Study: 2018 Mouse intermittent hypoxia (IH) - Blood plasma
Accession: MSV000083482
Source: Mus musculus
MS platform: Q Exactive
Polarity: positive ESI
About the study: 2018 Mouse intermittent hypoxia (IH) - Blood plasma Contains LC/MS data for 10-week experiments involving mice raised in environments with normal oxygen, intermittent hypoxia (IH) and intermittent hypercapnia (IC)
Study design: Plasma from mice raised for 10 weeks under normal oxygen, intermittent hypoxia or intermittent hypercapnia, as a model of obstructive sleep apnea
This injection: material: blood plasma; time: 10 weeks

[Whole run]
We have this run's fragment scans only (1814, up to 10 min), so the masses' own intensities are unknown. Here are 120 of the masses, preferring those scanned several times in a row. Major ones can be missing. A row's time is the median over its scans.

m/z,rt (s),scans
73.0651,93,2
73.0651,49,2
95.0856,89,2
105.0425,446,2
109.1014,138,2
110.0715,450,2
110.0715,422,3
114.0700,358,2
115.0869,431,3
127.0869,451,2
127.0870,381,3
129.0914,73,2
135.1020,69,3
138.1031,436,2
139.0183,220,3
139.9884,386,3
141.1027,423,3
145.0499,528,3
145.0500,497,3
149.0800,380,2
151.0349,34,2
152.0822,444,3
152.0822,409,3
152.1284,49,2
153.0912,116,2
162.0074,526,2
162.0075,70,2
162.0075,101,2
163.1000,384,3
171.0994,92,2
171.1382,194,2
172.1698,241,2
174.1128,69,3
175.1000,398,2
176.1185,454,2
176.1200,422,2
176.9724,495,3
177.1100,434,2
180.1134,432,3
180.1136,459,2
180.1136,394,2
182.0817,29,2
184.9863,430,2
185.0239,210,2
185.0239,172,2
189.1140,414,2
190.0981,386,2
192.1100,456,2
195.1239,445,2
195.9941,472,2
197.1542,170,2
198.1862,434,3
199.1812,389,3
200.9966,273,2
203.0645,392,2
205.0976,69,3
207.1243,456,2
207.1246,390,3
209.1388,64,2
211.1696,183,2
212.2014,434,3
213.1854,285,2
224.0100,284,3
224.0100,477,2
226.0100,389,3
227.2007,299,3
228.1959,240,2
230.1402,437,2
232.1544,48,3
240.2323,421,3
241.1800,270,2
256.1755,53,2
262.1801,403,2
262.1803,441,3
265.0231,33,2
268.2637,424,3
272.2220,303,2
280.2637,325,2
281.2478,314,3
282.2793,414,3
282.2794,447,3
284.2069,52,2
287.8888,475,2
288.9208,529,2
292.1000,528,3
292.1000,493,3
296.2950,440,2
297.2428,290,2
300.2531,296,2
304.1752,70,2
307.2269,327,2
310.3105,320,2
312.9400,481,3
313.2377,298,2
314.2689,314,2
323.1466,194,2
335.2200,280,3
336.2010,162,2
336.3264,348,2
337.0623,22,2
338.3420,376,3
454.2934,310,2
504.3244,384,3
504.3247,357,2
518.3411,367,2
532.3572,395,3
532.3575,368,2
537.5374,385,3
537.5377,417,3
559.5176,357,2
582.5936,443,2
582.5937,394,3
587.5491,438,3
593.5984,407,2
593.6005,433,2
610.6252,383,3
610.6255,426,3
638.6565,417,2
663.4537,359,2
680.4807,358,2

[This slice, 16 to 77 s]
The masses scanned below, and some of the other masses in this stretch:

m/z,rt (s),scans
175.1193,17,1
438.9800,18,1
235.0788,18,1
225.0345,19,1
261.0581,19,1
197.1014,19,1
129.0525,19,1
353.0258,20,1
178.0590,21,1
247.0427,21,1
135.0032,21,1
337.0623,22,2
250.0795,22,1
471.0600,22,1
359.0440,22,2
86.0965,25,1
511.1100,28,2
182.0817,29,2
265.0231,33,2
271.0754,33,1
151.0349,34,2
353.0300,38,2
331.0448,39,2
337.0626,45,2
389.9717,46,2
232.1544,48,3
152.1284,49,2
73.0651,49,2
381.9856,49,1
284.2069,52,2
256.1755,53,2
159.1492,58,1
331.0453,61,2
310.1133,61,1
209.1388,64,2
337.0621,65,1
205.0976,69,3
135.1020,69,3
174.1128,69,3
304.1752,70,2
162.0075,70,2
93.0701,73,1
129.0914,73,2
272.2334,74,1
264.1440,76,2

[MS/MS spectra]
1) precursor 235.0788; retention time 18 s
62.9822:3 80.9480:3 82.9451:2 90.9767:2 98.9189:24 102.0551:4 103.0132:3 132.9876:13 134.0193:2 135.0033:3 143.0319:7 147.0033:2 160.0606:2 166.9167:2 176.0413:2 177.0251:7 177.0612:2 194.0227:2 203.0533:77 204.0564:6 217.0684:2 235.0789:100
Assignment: Likely formula C7H16O7 ([M+Na]+, ion C7H16NaO7+).
Candidates for C7H16O7 [M+Na]+, with the chance of each: 0.10 1-methoxyhexane-1,2,3,4,5,6-hexol, COC(O)C(O)C(O)C(O)C(O)CO | 0.03 COC(O)(CO)C(O)C(O)C(O)CO (in silico) | 0.87 none of these
Annotated peaks: 235.0789 C7H16NaO7+ (precursor) | 203.0533 C6H12NaO6+ loss of CH4O | 143.0319 C4H8NaO4+ loss of C3H8O3

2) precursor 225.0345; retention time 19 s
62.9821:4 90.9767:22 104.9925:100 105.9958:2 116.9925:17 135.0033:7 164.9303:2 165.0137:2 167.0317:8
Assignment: Formula candidates: C7H14O4PS+, score 0.15. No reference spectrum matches.

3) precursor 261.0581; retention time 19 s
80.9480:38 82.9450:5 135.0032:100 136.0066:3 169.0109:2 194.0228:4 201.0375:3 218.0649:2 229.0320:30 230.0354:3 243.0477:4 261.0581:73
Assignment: Ion formula probably C8H14NaO8+. Some main peaks are unassigned, so the spectrum may be mixed.

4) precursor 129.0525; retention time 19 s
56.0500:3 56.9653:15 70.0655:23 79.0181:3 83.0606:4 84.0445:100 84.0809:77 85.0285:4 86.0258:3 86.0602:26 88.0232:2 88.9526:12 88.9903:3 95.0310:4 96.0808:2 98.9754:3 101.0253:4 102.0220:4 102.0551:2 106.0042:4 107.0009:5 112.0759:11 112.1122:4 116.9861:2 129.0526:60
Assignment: By mass alone: 84.0445 C4H6NO+. Often a marker: 84.0445 (glutamate or glutamine fragment); isomers are possible. Formula: undetermined. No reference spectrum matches.

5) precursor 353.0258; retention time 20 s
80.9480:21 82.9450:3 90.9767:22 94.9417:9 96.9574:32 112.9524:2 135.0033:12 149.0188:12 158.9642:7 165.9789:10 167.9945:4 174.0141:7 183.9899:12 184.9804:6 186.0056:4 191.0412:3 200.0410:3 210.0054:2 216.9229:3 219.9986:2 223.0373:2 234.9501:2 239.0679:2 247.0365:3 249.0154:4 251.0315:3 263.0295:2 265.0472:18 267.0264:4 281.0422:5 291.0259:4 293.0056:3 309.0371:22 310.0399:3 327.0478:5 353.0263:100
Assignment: Reads as calcium adduct ion (CaC10H14N2O8Na+). A better scan would help confirm this.

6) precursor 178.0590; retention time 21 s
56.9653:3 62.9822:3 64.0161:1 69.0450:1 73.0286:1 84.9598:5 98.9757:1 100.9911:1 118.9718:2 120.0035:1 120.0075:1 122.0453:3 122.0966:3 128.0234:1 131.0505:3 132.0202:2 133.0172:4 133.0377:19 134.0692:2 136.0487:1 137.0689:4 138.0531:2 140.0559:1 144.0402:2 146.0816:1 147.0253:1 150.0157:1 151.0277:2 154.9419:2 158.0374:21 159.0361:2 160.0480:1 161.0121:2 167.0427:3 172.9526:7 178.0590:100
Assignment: The ion is C6H9N3NaO2+.

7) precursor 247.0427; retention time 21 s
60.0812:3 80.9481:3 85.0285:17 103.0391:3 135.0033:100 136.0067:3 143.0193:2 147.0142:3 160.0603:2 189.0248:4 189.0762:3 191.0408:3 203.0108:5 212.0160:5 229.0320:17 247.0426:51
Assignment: Ion formula probably C7H12NaO8+. The call may need more than this one scan. Some main peaks are unassigned, so the spectrum may be mixed.

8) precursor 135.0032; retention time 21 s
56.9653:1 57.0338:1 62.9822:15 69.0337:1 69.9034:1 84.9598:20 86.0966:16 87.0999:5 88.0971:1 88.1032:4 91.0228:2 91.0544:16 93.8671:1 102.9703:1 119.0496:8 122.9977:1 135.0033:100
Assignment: Formula: undetermined. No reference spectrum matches.

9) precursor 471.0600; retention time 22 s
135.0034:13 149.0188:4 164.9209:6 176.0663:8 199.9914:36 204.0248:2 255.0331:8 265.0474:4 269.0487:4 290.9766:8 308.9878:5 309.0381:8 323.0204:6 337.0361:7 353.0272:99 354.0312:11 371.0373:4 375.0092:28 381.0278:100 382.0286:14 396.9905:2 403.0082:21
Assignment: Formula: undetermined. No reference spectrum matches.

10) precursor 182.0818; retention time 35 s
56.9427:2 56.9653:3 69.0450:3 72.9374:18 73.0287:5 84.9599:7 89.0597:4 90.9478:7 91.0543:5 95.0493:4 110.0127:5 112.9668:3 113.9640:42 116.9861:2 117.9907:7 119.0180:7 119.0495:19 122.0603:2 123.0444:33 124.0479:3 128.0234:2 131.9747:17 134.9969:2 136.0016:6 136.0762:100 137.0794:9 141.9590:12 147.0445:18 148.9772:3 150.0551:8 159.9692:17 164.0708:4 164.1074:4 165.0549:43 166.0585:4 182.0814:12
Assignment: Tyrosine, NC(Cc1ccc(O)cc1)C(=O)O; C9H11NO3, [M+H]+. No standard was run.
Candidates for C9H11NO3 [M+H]+, with the chance of each: 0.92 Tyrosine, NC(Cc1ccc(O)cc1)C(=O)O | 0.08 none of these
Annotated peaks: 182.0814 C9H12NO3+ (precursor) | 165.0549 C9H9O3+ loss of NH3 | 150.0551 C8H8NO2+ loss of CH4O | 147.0445 C9H7O2+ loss of H2O + NH3 | 136.0762 C8H10NO+ tyrosine immonium | 123.0444 C7H7O2+ loss of C2H5NO | 119.0495 C8H7O+ loss of CH5NO2 | 91.0543 C7H7+ benzyl/tropylium | 73.0287 C3H5O2+

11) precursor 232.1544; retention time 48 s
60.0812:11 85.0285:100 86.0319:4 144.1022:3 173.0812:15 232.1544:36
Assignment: [M+H]+ of CAR 4:0, C11H21NO4; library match, given at the level the spectrum supports.
Annotated peaks: 232.1544 C11H22NO4+ (precursor) | 173.0812 C8H13O4+ loss of C3H9N | 144.1022 C7H14NO2+ loss of C4H8O2 | 85.0285 C4H5O2+ | 60.0812 C3H10N+

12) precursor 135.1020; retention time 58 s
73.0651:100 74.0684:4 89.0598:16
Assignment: The ion is C6H15O3+.
Annotated peaks: 89.0598 C4H9O2+ loss of C2H6O | 73.0651 C4H9O+ loss of C2H6O2

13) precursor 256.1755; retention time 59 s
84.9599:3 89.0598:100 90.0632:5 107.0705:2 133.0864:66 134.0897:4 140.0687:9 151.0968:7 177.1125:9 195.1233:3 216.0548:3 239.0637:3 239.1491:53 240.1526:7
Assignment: pentaethylene glycol, OCCOCCOCCOCCOCCO; C10H22O6, [M+NH4]+. No standard was run.
Candidates for C10H22O6 [M+NH4]+, with the chance of each: 0.90 pentaethylene glycol, OCCOCCOCCOCCOCCO | 0.10 none of these
Annotated peaks: 239.1491 C10H23O6+ loss of NH3 | 177.1125 C8H17O4+ (*CCOCCOCCOCCO) | 151.0968 C6H15O4+ (*OCCOCCOCCO) | 133.0864 C6H13O3+ (*CCOCCOCCO) | 89.0598 C4H9O2+ (*CCOCCO)

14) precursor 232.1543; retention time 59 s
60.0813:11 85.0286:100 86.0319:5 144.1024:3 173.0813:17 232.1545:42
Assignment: CAR 4:0, C11H21NO4, [M+H]+ (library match).
Annotated peaks: 232.1545 C11H22NO4+ (precursor) | 173.0813 C8H13O4+ loss of C3H9N | 144.1024 C7H14NO2+ loss of C4H8O2 | 85.0286 C4H5O2+ | 60.0813 C3H10N+

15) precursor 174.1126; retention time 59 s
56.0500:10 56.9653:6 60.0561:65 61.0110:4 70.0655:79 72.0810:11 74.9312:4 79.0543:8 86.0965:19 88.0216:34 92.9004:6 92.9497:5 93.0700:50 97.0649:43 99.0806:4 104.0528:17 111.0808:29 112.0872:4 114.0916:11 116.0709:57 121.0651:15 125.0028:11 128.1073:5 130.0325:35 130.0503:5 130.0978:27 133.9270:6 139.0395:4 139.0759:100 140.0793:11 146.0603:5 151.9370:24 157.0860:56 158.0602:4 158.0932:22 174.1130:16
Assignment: The ion is C8H16NO3+.
Annotated peaks: 174.1130 C8H16NO3+ (precursor) | 157.0860 C8H13O3+ loss of NH3 | 139.0759 C8H11O2+ loss of H2O + NH3 | 130.0503 C5H8NO3+ loss of C3H8 | 128.1073 C7H14NO+ loss of CH2O2 | 121.0651 C8H9O+ loss of 2 H2O + NH3 | 116.0709 C5H10NO2+ loss of C3H6O | 114.0916 C6H12NO+ loss of C2H4O2 | 111.0808 C7H11O+ loss of CH5NO2 | 99.0806 C6H11O+ loss of C2H5NO2 | 97.0649 C6H9O+ loss of C2H7NO2 | 93.0700 C7H9+ | 86.0965 C5H12N+ loss of C3H4O3 | 79.0543 C6H7+ | 72.0810 C4H10N+ | 70.0655 C4H8N+ | 56.0500 C3H6N+

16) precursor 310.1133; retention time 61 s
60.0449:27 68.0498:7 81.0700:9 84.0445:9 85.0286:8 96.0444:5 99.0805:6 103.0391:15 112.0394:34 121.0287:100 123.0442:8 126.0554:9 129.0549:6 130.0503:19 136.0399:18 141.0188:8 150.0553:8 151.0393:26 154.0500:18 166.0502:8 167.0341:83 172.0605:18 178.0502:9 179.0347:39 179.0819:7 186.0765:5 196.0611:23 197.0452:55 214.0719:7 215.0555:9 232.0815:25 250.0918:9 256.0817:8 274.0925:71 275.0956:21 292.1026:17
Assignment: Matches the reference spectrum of N-acetylneuraminate. Formula C11H19NO9, ion [M+H]+, structure CC(O)=NC1C(O)CC(O)(C(=O)O)OC1C(O)C(O)CO. The isomer Aceneuramic acid (CC(=O)NC(C(O)CC(=O)C(=O)O)C(O)C(O)C(O)CO) fits about as well.
Annotated peaks: 292.1026 C11H18NO8+ loss of H2O | 274.0925 C11H16NO7+ loss of 2 H2O | 256.0817 C11H14NO6+ loss of 3 H2O | 250.0918 C9H16NO7+ loss of C2H4O2 | 232.0815 C9H14NO6+ loss of C2H6O3 | 215.0555 C9H11O6+ | 214.0719 C9H12NO5+ | 197.0452 C9H9O5+ | 196.0611 C9H10NO4+ | 186.0765 C8H12NO4+ | 179.0347 C9H7O4+ | 178.0502 C9H8NO3+ | 172.0605 C7H10NO4+ | 167.0341 C8H7O4+ | 166.0502 C8H8NO3+ | 154.0500 C7H8NO3+ | 151.0393 C8H7O3+ | 150.0553 C8H8NO2+ | 136.0399 C7H6NO2+ | 130.0503 C5H8NO3+ | 126.0554 C6H8NO2+ | 123.0442 C7H7O2+ | 121.0287 C7H5O2+ | 112.0394 C5H6NO2+ | 103.0391 C4H7O3+ | 96.0444 C5H6NO+ | 85.0286 C4H5O2+ | 84.0445 C4H6NO+ | 68.0498 C4H6N+ | 60.0449 C2H6NO+

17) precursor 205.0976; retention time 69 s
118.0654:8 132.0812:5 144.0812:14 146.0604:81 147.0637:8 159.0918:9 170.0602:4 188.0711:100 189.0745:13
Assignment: C11H12N2O2, seen as [M+H]+. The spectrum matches Tryptophan, NC(Cc1c[nH]c2ccccc12)C(=O)O (MSI level 2). The spectrum does not separate it from O=C(O)CNCc1c[nH]c2ccccc12.
Annotated peaks: 188.0711 C11H10NO2+ loss of NH3 | 170.0602 C11H8NO+ loss of H2O + NH3 | 159.0918 C10H11N2+ loss of CH2O2 | 146.0604 C9H8NO+ loss of C2H5NO | 144.0812 C10H10N+ loss of CH3NO2 | 132.0812 C9H10N+ loss of C2H3NO2 | 118.0654 C8H8N+ loss of C3H5NO2

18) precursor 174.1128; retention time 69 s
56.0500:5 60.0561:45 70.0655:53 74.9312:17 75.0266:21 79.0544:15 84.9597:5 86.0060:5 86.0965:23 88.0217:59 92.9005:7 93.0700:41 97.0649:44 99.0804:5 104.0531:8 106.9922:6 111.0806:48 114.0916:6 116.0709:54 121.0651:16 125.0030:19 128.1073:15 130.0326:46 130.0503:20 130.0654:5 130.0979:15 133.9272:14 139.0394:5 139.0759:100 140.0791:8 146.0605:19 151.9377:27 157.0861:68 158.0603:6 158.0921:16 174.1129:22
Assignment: The ion is C8H16NO3+.
Annotated peaks: 174.1129 C8H16NO3+ (precursor) | 157.0861 C8H13O3+ loss of NH3 | 139.0759 C8H11O2+ loss of H2O + NH3 | 130.0503 C5H8NO3+ loss of C3H8 | 128.1073 C7H14NO+ loss of CH2O2 | 121.0651 C8H9O+ loss of 2 H2O + NH3 | 116.0709 C5H10NO2+ loss of C3H6O | 114.0916 C6H12NO+ loss of C2H4O2 | 111.0806 C7H11O+ loss of CH5NO2 | 99.0804 C6H11O+ loss of C2H5NO2 | 97.0649 C6H9O+ loss of C2H7NO2 | 93.0700 C7H9+ | 86.0965 C5H12N+ loss of C3H4O3 | 79.0544 C6H7+ | 70.0655 C4H8N+ | 56.0500 C3H6N+

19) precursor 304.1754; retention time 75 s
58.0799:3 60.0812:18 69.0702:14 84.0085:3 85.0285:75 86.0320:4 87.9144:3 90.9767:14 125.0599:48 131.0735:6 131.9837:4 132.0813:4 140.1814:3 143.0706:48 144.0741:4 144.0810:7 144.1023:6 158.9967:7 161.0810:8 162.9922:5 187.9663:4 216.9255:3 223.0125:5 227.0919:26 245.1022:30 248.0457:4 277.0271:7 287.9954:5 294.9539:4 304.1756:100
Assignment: Fragments are those of a acylcarnitine. Mass fits CAR 7:1;O2, C14H25NO6, as [M+H]+. Only the carbons, unsaturation and extra oxygens of the chain are known.
Annotated peaks: 304.1756 C14H26NO6+ (precursor) | 245.1022 C11H17O6+ loss of C3H9N | 227.0919 C11H15O5+ | 161.0810 C7H13O4+ | 144.1023 C7H14NO2+ | 144.0810 C10H10N+ | 143.0706 C7H11O3+ | 132.0813 C9H10N+ | 125.0599 C7H9O2+ | 85.0285 C4H5O2+ | 84.0085 C3H2NO2+ | 69.0702 C5H9+ | 60.0812 C3H10N+

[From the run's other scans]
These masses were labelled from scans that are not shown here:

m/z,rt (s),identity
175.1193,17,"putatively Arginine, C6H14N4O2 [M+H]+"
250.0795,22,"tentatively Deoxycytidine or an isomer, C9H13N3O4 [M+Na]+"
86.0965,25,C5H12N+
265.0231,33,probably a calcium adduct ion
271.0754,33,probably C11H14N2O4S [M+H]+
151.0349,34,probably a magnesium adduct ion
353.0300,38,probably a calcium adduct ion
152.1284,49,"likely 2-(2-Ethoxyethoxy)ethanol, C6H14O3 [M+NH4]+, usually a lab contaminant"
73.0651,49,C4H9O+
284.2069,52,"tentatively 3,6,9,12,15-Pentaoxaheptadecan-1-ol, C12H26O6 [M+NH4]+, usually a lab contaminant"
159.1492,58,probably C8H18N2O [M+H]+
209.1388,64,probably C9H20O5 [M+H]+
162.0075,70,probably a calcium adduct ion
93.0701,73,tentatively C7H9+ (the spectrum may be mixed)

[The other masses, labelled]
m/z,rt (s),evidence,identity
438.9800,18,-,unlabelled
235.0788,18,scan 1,probably C7H16O7 [M+Na]+
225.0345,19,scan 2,unlabelled
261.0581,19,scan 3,tentatively C8H14NaO8+ (the spectrum may be mixed)
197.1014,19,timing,probably [M+Na]+ of the molecule that gives 175.1193 (putatively Arginine)
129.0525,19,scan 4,unlabelled
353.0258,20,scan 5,probably a calcium adduct ion
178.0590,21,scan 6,probably C6H9N3NaO2+
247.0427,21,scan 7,tentatively C7H12NaO8+ (the spectrum may be mixed)
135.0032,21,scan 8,unlabelled
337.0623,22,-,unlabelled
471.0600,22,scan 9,unlabelled
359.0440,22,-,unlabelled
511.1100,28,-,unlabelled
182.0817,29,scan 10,"Tyrosine, C9H11NO3 [M+H]+"
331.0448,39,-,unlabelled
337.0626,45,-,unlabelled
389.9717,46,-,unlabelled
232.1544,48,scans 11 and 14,"putatively CAR 4:0, C11H21NO4 [M+H]+"
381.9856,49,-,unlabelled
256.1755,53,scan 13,"pentaethylene glycol, C10H22O6 [M+NH4]+, usually a lab contaminant"
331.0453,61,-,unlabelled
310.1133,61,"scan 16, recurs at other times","putatively N-acetylneuraminate or an isomer, C11H19NO9 [M+H]+ (perhaps background, or a peak's tail)"
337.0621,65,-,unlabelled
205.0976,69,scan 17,"putatively Tryptophan or an isomer, C11H12N2O2 [M+H]+"
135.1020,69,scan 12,C6H15O3+
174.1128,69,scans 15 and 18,C8H16NO3+
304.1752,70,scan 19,"CAR 7:1;O2, C14H25NO6 [M+H]+"
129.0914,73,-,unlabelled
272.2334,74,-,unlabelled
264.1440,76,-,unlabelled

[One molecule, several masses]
- At 17 s, 2 masses probably come from one molecule, putatively Arginine (C6H14N4O2): 175.1193 [M+H]+ and 197.1014 [M+Na]+.